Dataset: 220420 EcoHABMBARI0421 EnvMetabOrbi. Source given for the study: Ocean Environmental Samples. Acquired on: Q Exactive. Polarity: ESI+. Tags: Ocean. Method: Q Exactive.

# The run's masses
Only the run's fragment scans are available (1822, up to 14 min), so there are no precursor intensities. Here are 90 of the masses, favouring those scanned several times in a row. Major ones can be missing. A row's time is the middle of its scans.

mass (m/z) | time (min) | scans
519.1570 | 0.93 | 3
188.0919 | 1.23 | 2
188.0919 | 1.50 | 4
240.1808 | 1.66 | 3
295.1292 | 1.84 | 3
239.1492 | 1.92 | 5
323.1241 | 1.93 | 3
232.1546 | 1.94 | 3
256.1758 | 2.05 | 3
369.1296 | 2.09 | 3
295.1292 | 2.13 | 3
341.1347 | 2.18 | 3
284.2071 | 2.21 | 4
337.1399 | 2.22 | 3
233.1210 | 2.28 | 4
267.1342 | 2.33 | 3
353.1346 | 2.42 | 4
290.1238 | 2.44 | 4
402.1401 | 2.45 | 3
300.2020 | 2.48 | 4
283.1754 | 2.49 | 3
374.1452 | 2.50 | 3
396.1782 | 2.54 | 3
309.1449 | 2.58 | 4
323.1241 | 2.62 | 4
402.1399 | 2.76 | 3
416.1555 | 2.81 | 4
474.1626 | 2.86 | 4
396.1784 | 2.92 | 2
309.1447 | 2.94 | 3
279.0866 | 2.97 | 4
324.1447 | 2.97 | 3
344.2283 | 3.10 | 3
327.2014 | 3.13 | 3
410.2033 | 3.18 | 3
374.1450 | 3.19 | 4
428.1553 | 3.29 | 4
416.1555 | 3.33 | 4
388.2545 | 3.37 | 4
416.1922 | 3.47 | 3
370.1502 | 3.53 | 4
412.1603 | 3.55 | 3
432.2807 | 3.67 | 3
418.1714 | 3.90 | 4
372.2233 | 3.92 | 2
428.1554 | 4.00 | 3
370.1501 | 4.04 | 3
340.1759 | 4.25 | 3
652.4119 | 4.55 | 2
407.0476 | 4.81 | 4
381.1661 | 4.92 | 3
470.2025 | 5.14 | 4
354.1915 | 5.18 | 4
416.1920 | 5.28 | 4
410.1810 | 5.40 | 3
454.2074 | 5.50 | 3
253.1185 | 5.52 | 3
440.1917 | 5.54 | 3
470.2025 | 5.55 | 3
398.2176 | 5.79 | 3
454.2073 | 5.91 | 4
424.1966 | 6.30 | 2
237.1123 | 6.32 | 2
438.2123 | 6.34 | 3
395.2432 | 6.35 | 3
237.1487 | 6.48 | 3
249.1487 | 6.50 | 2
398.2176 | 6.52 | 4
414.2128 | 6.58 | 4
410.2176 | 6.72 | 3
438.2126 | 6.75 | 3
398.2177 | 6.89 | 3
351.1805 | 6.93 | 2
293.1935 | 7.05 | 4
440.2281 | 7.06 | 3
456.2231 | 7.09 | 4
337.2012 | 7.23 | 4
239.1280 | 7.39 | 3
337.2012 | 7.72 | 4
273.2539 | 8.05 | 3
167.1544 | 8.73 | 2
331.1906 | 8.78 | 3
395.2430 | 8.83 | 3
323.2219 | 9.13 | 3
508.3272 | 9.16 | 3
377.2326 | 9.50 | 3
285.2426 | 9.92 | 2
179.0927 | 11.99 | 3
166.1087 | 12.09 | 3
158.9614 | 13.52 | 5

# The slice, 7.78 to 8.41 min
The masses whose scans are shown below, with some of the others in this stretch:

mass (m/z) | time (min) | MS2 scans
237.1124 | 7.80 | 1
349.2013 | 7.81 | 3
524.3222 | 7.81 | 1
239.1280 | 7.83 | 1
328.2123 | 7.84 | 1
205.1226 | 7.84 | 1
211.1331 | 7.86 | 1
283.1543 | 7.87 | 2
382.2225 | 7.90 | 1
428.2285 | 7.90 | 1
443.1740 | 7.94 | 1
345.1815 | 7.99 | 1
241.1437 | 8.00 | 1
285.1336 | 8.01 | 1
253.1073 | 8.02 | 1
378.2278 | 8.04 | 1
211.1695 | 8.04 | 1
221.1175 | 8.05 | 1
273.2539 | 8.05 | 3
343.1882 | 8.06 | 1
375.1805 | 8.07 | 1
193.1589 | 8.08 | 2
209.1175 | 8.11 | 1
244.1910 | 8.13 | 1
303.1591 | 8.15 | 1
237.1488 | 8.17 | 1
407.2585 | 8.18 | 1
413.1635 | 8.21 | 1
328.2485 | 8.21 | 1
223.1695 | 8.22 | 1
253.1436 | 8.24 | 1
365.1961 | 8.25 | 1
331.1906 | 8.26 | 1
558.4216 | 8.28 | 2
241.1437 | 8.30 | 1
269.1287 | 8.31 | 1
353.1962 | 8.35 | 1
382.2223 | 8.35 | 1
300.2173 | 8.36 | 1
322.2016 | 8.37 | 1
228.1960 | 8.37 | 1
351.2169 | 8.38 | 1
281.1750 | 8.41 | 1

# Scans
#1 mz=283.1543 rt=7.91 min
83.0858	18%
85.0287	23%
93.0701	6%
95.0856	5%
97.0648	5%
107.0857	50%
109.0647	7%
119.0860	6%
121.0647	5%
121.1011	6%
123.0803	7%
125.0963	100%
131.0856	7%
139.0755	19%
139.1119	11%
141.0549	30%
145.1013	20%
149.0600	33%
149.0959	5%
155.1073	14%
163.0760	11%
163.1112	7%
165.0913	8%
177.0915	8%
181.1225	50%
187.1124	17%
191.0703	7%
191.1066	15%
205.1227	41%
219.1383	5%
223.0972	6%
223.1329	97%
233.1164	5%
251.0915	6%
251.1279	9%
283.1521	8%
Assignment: Likely formula C15H22O5 ([M+H]+, ion C15H23O5+).
Fragment ions: 83.0858 C6H11+; 85.0287 C4H5O2+; 93.0701 C7H9+; 95.0856 C7H11+; 97.0648 C6H9O+; 107.0857 C8H11+; 109.0647 C7H9O+; 119.0860 C9H11+; 121.0647 C8H9O+; 121.1011 C9H13+; 123.0803 C8H11O+; 125.0963 C8H13O+; 131.0856 C10H11+; 139.0755 C8H11O2+; 139.1119 C9H15O+; 141.0549 C7H9O3+; 145.1013 C11H13+; 149.0600 C9H9O2+; 149.0959 C10H13O+; 155.1073 C9H15O2+; 163.0760 C10H11O2+; 163.1112 C11H15O+; 165.0913 C10H13O2+; 177.0915 C11H13O2+; 181.1225 C11H17O2+; 187.1124 C13H15O+; 191.1066 C12H15O2+ (C3H8O3 lost); 205.1227 C13H17O2+ (C2H6O3 lost); 219.1383 C14H19O2+ (CH2O2 + H2O lost); 223.0972 C12H15O4+ (C3H8O lost); 223.1329 C13H19O3+ (C2H4O2 lost); 251.1279 C14H19O4+ (CH4O lost); 283.1521 C15H23O5+ (precursor)

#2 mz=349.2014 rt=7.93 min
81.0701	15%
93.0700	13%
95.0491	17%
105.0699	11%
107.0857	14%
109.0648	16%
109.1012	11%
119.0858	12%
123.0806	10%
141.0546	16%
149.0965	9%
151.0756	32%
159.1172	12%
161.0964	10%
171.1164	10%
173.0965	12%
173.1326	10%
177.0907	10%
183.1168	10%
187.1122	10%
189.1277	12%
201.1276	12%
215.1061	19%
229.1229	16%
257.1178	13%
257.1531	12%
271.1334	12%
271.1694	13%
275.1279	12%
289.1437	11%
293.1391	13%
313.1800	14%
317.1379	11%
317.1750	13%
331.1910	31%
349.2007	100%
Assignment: Likely formula C20H28O5 ([M+H]+, ion C20H29O5+).
Fragment ions: 81.0701 C6H9+; 93.0700 C7H9+; 95.0491 C6H7O+; 105.0699 C8H9+; 107.0857 C8H11+; 109.0648 C7H9O+; 109.1012 C8H13+; 119.0858 C9H11+; 123.0806 C8H11O+; 141.0546 C7H9O3+; 149.0965 C10H13O+; 151.0756 C9H11O2+; 159.1172 C12H15+; 161.0964 C11H13O+; 171.1164 C13H15+; 173.0965 C12H13O+; 173.1326 C13H17+; 177.0907 C11H13O2+; 183.1168 C14H15+; 187.1122 C13H15O+; 189.1277 C13H17O+; 201.1276 C14H17O+; 215.1061 C14H15O2+; 229.1229 C15H17O2+; 257.1531 C17H21O2+ (C3H8O3 lost); 271.1334 C17H19O3+; 271.1694 C18H23O2+ (C2H6O3 lost); 275.1279 C16H19O4+ (C4H10O lost); 289.1437 C17H21O4+ (C3H8O lost); 293.1391 C16H21O5+ (C4H8 lost); 313.1800 C20H25O3+ (2 H2O lost); 317.1750 C19H25O4+ (CH4O lost); 331.1910 C20H27O4+ (H2O lost); 349.2007 C20H29O5+ (precursor)

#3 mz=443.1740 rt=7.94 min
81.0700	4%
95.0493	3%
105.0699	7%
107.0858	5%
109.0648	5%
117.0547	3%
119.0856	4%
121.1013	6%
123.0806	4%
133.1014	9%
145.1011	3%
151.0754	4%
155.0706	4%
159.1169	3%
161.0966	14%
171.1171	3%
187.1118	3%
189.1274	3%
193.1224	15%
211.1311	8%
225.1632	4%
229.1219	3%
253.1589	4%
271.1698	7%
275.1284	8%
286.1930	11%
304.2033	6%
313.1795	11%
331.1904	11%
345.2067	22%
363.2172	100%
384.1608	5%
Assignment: Losses from the precursor: SO3 to 363.2172. Low-mass fragments fit 133.1014 C10H13+, 121.1013 C9H13+, 109.0648 C7H9O+, 107.0858 C8H11+, 105.0699 C8H9+. Formula candidates: C21H31O8S+ 0.24.

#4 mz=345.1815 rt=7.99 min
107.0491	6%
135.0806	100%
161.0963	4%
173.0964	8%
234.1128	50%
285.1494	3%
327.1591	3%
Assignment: Composition C19H25N2O4+; not identified further.
Fragment ions: 107.0491 C7H7O+; 135.0806 C9H11O+; 161.0963 C11H13O+; 173.0964 C12H13O+; 234.1128 C13H16NO3+

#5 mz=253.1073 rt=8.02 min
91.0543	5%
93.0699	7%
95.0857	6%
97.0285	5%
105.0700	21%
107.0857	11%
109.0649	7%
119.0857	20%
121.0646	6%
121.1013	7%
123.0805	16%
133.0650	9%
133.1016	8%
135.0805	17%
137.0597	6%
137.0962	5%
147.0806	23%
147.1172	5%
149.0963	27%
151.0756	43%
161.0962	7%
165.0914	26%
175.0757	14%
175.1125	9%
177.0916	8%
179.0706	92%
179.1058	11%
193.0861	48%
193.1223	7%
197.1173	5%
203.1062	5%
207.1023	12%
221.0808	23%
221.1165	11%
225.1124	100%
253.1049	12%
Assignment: Composition C13H17O5+; not identified further.
Fragment ions: 91.0543 C7H7+; 93.0699 C7H9+; 95.0857 C7H11+; 97.0285 C5H5O2+; 105.0700 C8H9+; 107.0857 C8H11+; 109.0649 C7H9O+; 119.0857 C9H11+; 121.0646 C8H9O+; 121.1013 C9H13+; 123.0805 C8H11O+; 133.0650 C9H9O+; 133.1016 C10H13+; 135.0805 C9H11O+; 137.0597 C8H9O2+; 137.0962 C9H13O+; 147.0806 C10H11O+; 147.1172 C11H15+; 149.0963 C10H13O+; 151.0756 C9H11O2+; 161.0962 C11H13O+ (C2H4O4 lost); 165.0914 C10H13O2+ (C3H4O3 lost); 175.0757 C11H11O2+ (C2H6O3 lost); 175.1125 C12H15O+ (CH2O4 lost); 177.0916 C11H13O2+ (C2H4O3 lost); 179.0706 C10H11O3+ (C3H6O2 lost); 193.0861 C11H13O3+ (C2H4O2 lost); 197.1173 C11H17O3+ (C2O2 lost); 207.1023 C12H15O3+ (CH2O2 lost); 221.0808 C12H13O4+ (CH4O lost); 225.1124 C12H17O4+ (CO lost); 253.1049 C13H17O5+ (precursor)

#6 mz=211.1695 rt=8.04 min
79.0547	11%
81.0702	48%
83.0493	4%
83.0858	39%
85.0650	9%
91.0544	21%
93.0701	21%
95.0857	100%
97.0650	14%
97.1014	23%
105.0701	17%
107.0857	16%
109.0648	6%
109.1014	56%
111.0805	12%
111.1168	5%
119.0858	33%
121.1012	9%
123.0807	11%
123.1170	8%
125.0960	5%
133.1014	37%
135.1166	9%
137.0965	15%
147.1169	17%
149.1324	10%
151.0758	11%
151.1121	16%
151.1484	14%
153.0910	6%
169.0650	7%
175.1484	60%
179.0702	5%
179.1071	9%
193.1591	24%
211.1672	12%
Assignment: Composition C13H23O2+; not identified further.
Fragment ions: 79.0547 C6H7+; 81.0702 C6H9+; 83.0858 C6H11+; 85.0650 C5H9O+; 91.0544 C7H7+; 93.0701 C7H9+; 95.0857 C7H11+; 97.0650 C6H9O+; 97.1014 C7H13+; 105.0701 C8H9+; 107.0857 C8H11+; 109.0648 C7H9O+; 109.1014 C8H13+; 111.0805 C7H11O+; 111.1168 C8H15+; 121.1012 C9H13+ (C4H10O2 lost); 123.0807 C8H11O+ (C5H12O lost); 123.1170 C9H15+ (C4H8O2 lost); 125.0960 C8H13O+ (C5H10O lost); 133.1014 C10H13+; 135.1166 C10H15+ (C3H8O2 lost); 137.0965 C9H13O+ (C4H10O lost); 147.1169 C11H15+; 149.1324 C11H17+ (C2H6O2 lost); 151.1121 C10H15O+ (C3H8O lost); 151.1484 C11H19+ (C2H4O2 lost); 153.0910 C9H13O2+ (C4H10 lost); 175.1484 C13H19+ (2 H2O lost); 193.1591 C13H21O+ (H2O lost); 211.1672 C13H23O2+ (precursor)

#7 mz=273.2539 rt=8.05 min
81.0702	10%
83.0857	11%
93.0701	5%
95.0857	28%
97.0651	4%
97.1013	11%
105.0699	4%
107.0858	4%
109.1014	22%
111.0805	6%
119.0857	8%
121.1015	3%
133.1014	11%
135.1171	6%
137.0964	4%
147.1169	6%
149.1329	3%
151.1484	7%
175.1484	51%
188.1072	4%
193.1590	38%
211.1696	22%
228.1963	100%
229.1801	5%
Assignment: Losses from the precursor: C2H7N to 228.1963. Low-mass fragments fit 151.1484 C11H19+, 109.1014 C8H13+, 97.1013 C7H13+, 95.0857 C7H11+, 83.0857 C6H11+, 81.0702 C6H9+. Formula candidates: C15H33N2O2+ 0.15.

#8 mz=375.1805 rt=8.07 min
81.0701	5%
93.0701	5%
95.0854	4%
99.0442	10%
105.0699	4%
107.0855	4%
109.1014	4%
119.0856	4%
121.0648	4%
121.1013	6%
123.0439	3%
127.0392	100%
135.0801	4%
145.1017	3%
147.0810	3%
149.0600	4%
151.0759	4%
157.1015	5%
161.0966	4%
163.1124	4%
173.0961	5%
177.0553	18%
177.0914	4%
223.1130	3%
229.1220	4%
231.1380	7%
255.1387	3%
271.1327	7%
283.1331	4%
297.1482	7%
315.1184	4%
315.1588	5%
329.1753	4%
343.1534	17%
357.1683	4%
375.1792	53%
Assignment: Composition C21H27O6+; not identified further.
Fragment ions: 81.0701 C6H9+; 93.0701 C7H9+; 99.0442 C5H7O2+; 105.0699 C8H9+; 109.1014 C8H13+; 121.1013 C9H13+; 127.0392 C6H7O3+; 135.0801 C9H11O+; 149.0600 C9H9O2+; 151.0759 C9H11O2+; 157.1015 C12H13+; 161.0966 C11H13O+; 173.0961 C12H13O+; 177.0553 C10H9O3+; 229.1220 C15H17O2+; 231.1380 C15H19O2+; 271.1327 C17H19O3+; 283.1331 C18H19O3+ (C3H8O3 lost); 297.1482 C19H21O3+ (C2H6O3 lost); 315.1588 C19H23O4+ (C2H4O2 lost); 343.1534 C20H23O5+ (CH4O lost); 375.1792 C21H27O6+ (precursor)

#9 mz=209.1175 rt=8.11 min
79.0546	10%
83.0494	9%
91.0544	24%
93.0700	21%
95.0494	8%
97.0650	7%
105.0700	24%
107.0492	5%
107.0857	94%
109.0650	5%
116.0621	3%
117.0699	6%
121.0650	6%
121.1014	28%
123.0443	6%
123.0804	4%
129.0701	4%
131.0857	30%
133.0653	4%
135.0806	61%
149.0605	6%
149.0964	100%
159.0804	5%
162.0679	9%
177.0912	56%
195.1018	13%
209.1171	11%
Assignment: Composition C12H17O3+; not identified further.
Fragment ions: 79.0546 C6H7+; 83.0494 C5H7O+; 91.0544 C7H7+; 93.0700 C7H9+; 95.0494 C6H7O+; 97.0650 C6H9O+; 105.0700 C8H9+; 107.0492 C7H7O+; 107.0857 C8H11+; 109.0650 C7H9O+; 117.0699 C9H9+ (C3H8O3 lost); 121.0650 C8H9O+ (C4H8O2 lost); 121.1014 C9H13+ (C3H4O3 lost); 123.0443 C7H7O2+ (C5H10O lost); 131.0857 C10H11+ (C2H6O3 lost); 133.0653 C9H9O+ (C3H8O2 lost); 135.0806 C9H11O+ (C3H6O2 lost); 149.0605 C9H9O2+ (C3H8O lost); 149.0964 C10H13O+ (C2H4O2 lost); 159.0804 C11H11O+; 177.0912 C11H13O2+ (CH4O lost); 195.1018 C11H15O3+ (CH2 lost); 209.1171 C12H17O3+ (precursor)

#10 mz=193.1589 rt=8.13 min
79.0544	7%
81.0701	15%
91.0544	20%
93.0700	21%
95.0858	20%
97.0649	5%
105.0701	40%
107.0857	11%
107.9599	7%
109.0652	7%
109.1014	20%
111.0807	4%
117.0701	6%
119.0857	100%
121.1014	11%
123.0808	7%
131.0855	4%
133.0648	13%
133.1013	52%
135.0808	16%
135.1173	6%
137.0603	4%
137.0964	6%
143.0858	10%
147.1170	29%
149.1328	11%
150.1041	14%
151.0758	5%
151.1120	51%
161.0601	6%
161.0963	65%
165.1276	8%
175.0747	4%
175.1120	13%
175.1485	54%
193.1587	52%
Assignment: Likely formula C13H20O ([M+H]+, ion C13H21O+).
Fragment ions: 79.0544 C6H7+; 81.0701 C6H9+; 91.0544 C7H7+; 93.0700 C7H9+; 95.0858 C7H11+ (C6H10O lost); 97.0649 C6H9O+ (C7H12 lost); 105.0701 C8H9+ (C5H12O lost); 107.0857 C8H11+ (C5H10O lost); 109.0652 C7H9O+ (C6H12 lost); 109.1014 C8H13+ (C5H8O lost); 119.0857 C9H11+ (C4H10O lost); 121.1014 C9H13+ (C4H8O lost); 123.0808 C8H11O+ (C5H10 lost); 133.1013 C10H13+ (C3H8O lost); 135.0808 C9H11O+ (C4H10 lost); 135.1173 C10H15+ (C3H6O lost); 137.0964 C9H13O+ (C4H8 lost); 147.1170 C11H15+ (C2H6O lost); 149.1328 C11H17+ (C2H4O lost); 150.1041 C10H14O+•; 151.1120 C10H15O+ (C3H6 lost); 165.1276 C11H17O+ (C2H4 lost); 175.1485 C13H19+ (H2O lost); 193.1587 C13H21O+ (precursor)
Possible structures for C13H20O [M+H]+ (probability): Ionone, CC(=O)C=CC1C(C)=CCCC1(C)C (16%); 4-[(1E)-buta-1,3-dienyl]-3,5,5-trimethylcyclohex-3-en-1-ol, C=CC=CC1=C(C)CC(O)CC1(C)C (6%); Edulan II, CC1CC=C2C(C)(C)CC=CC2(C)O1 (4%); something else (74%)

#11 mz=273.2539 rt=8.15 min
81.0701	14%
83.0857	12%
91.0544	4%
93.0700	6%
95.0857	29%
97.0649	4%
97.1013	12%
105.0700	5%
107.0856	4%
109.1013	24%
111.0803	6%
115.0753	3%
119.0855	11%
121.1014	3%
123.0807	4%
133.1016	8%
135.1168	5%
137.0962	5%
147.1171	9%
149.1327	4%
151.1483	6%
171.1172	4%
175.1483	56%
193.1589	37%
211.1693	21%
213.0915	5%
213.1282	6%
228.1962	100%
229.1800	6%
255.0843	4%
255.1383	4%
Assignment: Losses from the precursor: C2H7N to 228.1962. Low-mass fragments fit 151.1483 C11H19+, 109.1013 C8H13+, 97.1013 C7H13+, 95.0857 C7H11+, 83.0857 C6H11+, 81.0701 C6H9+. Formula candidates: C15H33N2O2+ 0.11.

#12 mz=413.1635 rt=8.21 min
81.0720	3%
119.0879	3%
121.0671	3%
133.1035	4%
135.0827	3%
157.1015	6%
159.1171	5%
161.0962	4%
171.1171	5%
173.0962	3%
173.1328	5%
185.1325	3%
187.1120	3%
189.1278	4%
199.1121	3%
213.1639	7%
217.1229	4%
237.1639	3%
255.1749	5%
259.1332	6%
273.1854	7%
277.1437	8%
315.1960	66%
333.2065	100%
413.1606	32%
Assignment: Losses from the precursor: SO3 to 333.2065. Formula candidates: C20H29O7S+ 0.66. Top candidate: [M+H]+ of C20H28O7S. Assuming C20H29O7S+: fragment formulas: 333.2065 C20H29O4+, 315.1960 C20H27O3+, 277.1437 C16H21O4+, 273.1854 C18H25O2+, 259.1332 C16H19O3+, 255.1749 C18H23O+, 217.1229 C14H17O2+, 213.1639 C16H21+, 173.1328 C13H17+, 171.1171 C13H15+, 159.1171 C12H15+, 157.1015 C12H13+.

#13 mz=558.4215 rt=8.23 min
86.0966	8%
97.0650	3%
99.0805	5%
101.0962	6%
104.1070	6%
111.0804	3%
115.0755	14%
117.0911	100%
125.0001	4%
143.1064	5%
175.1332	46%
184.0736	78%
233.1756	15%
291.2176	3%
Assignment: Low-mass fragments fit 117.0911 C6H13O2+, 115.0755 C6H11O2+, 104.1070 C5H14NO+, 101.0962 C6H13O+, 86.0966 C5H12N+.

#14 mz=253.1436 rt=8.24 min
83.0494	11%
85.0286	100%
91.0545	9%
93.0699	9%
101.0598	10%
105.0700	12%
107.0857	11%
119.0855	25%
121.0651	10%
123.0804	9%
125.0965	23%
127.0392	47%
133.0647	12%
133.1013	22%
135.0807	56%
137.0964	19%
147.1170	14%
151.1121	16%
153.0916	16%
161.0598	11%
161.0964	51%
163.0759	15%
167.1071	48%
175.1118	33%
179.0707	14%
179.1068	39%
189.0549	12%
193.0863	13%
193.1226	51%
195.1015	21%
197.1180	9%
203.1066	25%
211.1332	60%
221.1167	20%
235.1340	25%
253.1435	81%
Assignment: Composition C14H21O4+; not identified further.
Fragment ions: 83.0494 C5H7O+; 85.0286 C4H5O2+; 91.0545 C7H7+; 93.0699 C7H9+; 101.0598 C5H9O2+; 105.0700 C8H9+; 107.0857 C8H11+; 119.0855 C9H11+; 121.0651 C8H9O+; 123.0804 C8H11O+; 125.0965 C8H13O+; 127.0392 C6H7O3+; 133.0647 C9H9O+; 133.1013 C10H13+; 135.0807 C9H11O+; 137.0964 C9H13O+; 147.1170 C11H15+; 151.1121 C10H15O+; 153.0916 C9H13O2+; 161.0964 C11H13O+ (C3H8O3 lost); 163.0759 C10H11O2+ (C4H10O2 lost); 167.1071 C10H15O2+ (C4H6O2 lost); 175.1118 C12H15O+ (C2H6O3 lost); 179.0707 C10H11O3+ (C4H10O lost); 179.1068 C11H15O2+ (C3H6O2 lost); 193.0863 C11H13O3+ (C3H8O lost); 193.1226 C12H17O2+ (C2H4O2 lost); 195.1015 C11H15O3+ (C3H6O lost); 197.1180 C11H17O3+ (C3H4O lost); 203.1066 C13H15O2+; 211.1332 C12H19O3+ (C2H2O lost); 221.1167 C13H17O3+ (CH4O lost); 235.1340 C14H19O3+ (H2O lost); 253.1435 C14H21O4+ (precursor)

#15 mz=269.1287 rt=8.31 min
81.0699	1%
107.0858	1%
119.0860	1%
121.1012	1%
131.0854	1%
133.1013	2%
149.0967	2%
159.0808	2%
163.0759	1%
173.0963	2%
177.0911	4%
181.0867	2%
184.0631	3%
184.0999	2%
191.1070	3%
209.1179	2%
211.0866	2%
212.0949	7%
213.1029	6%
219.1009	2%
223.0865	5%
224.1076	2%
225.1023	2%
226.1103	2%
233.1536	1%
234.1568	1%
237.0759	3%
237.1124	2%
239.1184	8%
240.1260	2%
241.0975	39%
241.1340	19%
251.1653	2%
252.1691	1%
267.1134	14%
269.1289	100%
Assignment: Likely formula C16H16N2O2 ([M+H]+, ion C16H17N2O2+).
Fragment ions: 133.1013 C10H13+; 149.0967 C10H13O+; 159.0808 C11H11O+; 173.0963 C12H13O+ (C4H4N2O lost); 177.0911 C11H13O2+ (C5H4N2 lost); 191.1070 C12H15O2+ (C4H2N2 lost); 211.0866 C13H11N2O+ (C3H6O lost); 212.0949 C13H12N2O+•; 213.1029 C13H13N2O+ (C3H4O lost); 223.0865 C14H11N2O+ (C2H6O lost); 224.1076 C15H14NO+ (CH3NO lost); 225.1023 C14H13N2O+ (C2H4O lost); 239.1184 C15H15N2O+ (CH2O lost); 241.0975 C14H13N2O2+ (C2H4 lost); 241.1340 C15H17N2O+ (CO lost); 269.1289 C16H17N2O2+ (precursor)

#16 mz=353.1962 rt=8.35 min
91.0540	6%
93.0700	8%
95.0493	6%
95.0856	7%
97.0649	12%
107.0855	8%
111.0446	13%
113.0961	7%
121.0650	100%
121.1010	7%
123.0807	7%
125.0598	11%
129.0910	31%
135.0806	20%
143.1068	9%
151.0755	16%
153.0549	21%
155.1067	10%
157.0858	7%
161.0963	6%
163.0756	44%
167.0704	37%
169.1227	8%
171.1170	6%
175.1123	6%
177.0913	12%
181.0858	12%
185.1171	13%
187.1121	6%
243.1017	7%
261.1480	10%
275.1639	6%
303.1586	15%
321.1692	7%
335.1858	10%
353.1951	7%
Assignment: Composition C19H29O6+; not identified further.
Fragment ions: 91.0540 C7H7+; 93.0700 C7H9+; 95.0493 C6H7O+; 95.0856 C7H11+; 97.0649 C6H9O+; 107.0855 C8H11+; 111.0446 C6H7O2+; 113.0961 C7H13O+; 121.0650 C8H9O+; 121.1010 C9H13+; 123.0807 C8H11O+; 125.0598 C7H9O2+; 129.0910 C7H13O2+; 135.0806 C9H11O+; 143.1068 C8H15O2+; 151.0755 C9H11O2+; 153.0549 C8H9O3+; 155.1067 C9H15O2+; 157.0858 C8H13O3+; 161.0963 C11H13O+; 163.0756 C10H11O2+; 167.0704 C9H11O3+; 169.1227 C10H17O2+; 171.1170 C13H15+; 175.1123 C12H15O+; 177.0913 C11H13O2+; 181.0858 C10H13O3+; 185.1171 C10H17O3+; 187.1121 C13H15O+; 261.1480 C16H21O3+ (C3H8O3 lost); 275.1639 C17H23O3+ (C2H6O3 lost); 303.1586 C18H23O4+; 321.1692 C18H25O5+ (CH4O lost); 335.1858 C19H27O5+ (H2O lost); 353.1951 C19H29O6+ (precursor)

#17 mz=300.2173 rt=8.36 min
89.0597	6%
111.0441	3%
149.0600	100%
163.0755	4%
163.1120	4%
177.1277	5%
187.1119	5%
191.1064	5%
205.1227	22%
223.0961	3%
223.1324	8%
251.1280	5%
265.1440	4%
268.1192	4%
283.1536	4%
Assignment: Likely formula C16H26O4 ([M+NH4]+, ion C16H30NO4+).
Fragment ions: 149.0600 C9H9O2+; 163.0755 C10H11O2+; 163.1120 C11H15O+; 187.1119 C13H15O+; 205.1227 C13H17O2+; 223.1324 C13H19O3+

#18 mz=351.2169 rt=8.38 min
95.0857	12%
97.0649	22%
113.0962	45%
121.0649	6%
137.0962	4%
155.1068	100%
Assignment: Composition C20H31O5+; not identified further.
Fragment ions: 95.0857 C7H11+; 97.0649 C6H9O+; 113.0962 C7H13O+; 121.0649 C8H9O+; 155.1068 C9H15O2+

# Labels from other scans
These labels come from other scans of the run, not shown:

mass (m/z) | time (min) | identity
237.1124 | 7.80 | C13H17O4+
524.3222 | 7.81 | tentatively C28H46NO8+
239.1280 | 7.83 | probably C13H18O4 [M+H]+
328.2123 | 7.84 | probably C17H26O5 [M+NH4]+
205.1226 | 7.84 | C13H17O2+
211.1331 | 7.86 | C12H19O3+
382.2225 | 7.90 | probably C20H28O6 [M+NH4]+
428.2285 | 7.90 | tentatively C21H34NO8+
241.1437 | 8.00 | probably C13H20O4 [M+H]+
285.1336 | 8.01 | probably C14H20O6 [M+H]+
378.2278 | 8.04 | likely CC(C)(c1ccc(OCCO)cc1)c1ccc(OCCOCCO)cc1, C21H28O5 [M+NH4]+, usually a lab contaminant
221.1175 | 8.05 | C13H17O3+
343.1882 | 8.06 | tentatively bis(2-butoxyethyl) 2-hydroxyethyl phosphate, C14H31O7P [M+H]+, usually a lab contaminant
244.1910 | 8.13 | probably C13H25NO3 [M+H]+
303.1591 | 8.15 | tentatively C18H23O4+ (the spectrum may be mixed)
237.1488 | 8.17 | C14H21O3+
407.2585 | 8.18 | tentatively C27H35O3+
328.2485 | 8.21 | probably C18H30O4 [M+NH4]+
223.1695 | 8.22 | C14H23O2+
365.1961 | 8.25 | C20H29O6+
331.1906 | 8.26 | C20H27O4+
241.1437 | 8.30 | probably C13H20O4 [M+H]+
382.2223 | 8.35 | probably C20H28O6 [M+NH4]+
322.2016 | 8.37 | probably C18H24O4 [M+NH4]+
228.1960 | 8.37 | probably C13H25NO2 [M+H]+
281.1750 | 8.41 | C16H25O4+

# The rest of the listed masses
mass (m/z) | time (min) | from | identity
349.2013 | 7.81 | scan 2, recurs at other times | probably C20H28O5 [M+H]+ (perhaps background, or a peak's tail)
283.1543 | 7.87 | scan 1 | probably C15H22O5 [M+H]+
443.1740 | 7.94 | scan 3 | unassigned
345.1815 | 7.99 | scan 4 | C19H25N2O4+
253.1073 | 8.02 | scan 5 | C13H17O5+
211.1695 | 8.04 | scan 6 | C13H23O2+
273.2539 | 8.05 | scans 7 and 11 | unassigned
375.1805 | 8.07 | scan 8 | C21H27O6+
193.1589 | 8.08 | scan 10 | probably C13H20O [M+H]+
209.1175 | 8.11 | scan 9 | C12H17O3+
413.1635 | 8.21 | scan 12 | unassigned
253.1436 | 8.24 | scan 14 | C14H21O4+
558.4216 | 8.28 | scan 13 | unassigned
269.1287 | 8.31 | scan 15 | probably C16H16N2O2 [M+H]+
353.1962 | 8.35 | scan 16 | C19H29O6+
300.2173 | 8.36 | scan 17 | probably C16H26O4 [M+NH4]+
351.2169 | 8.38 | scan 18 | C20H31O5+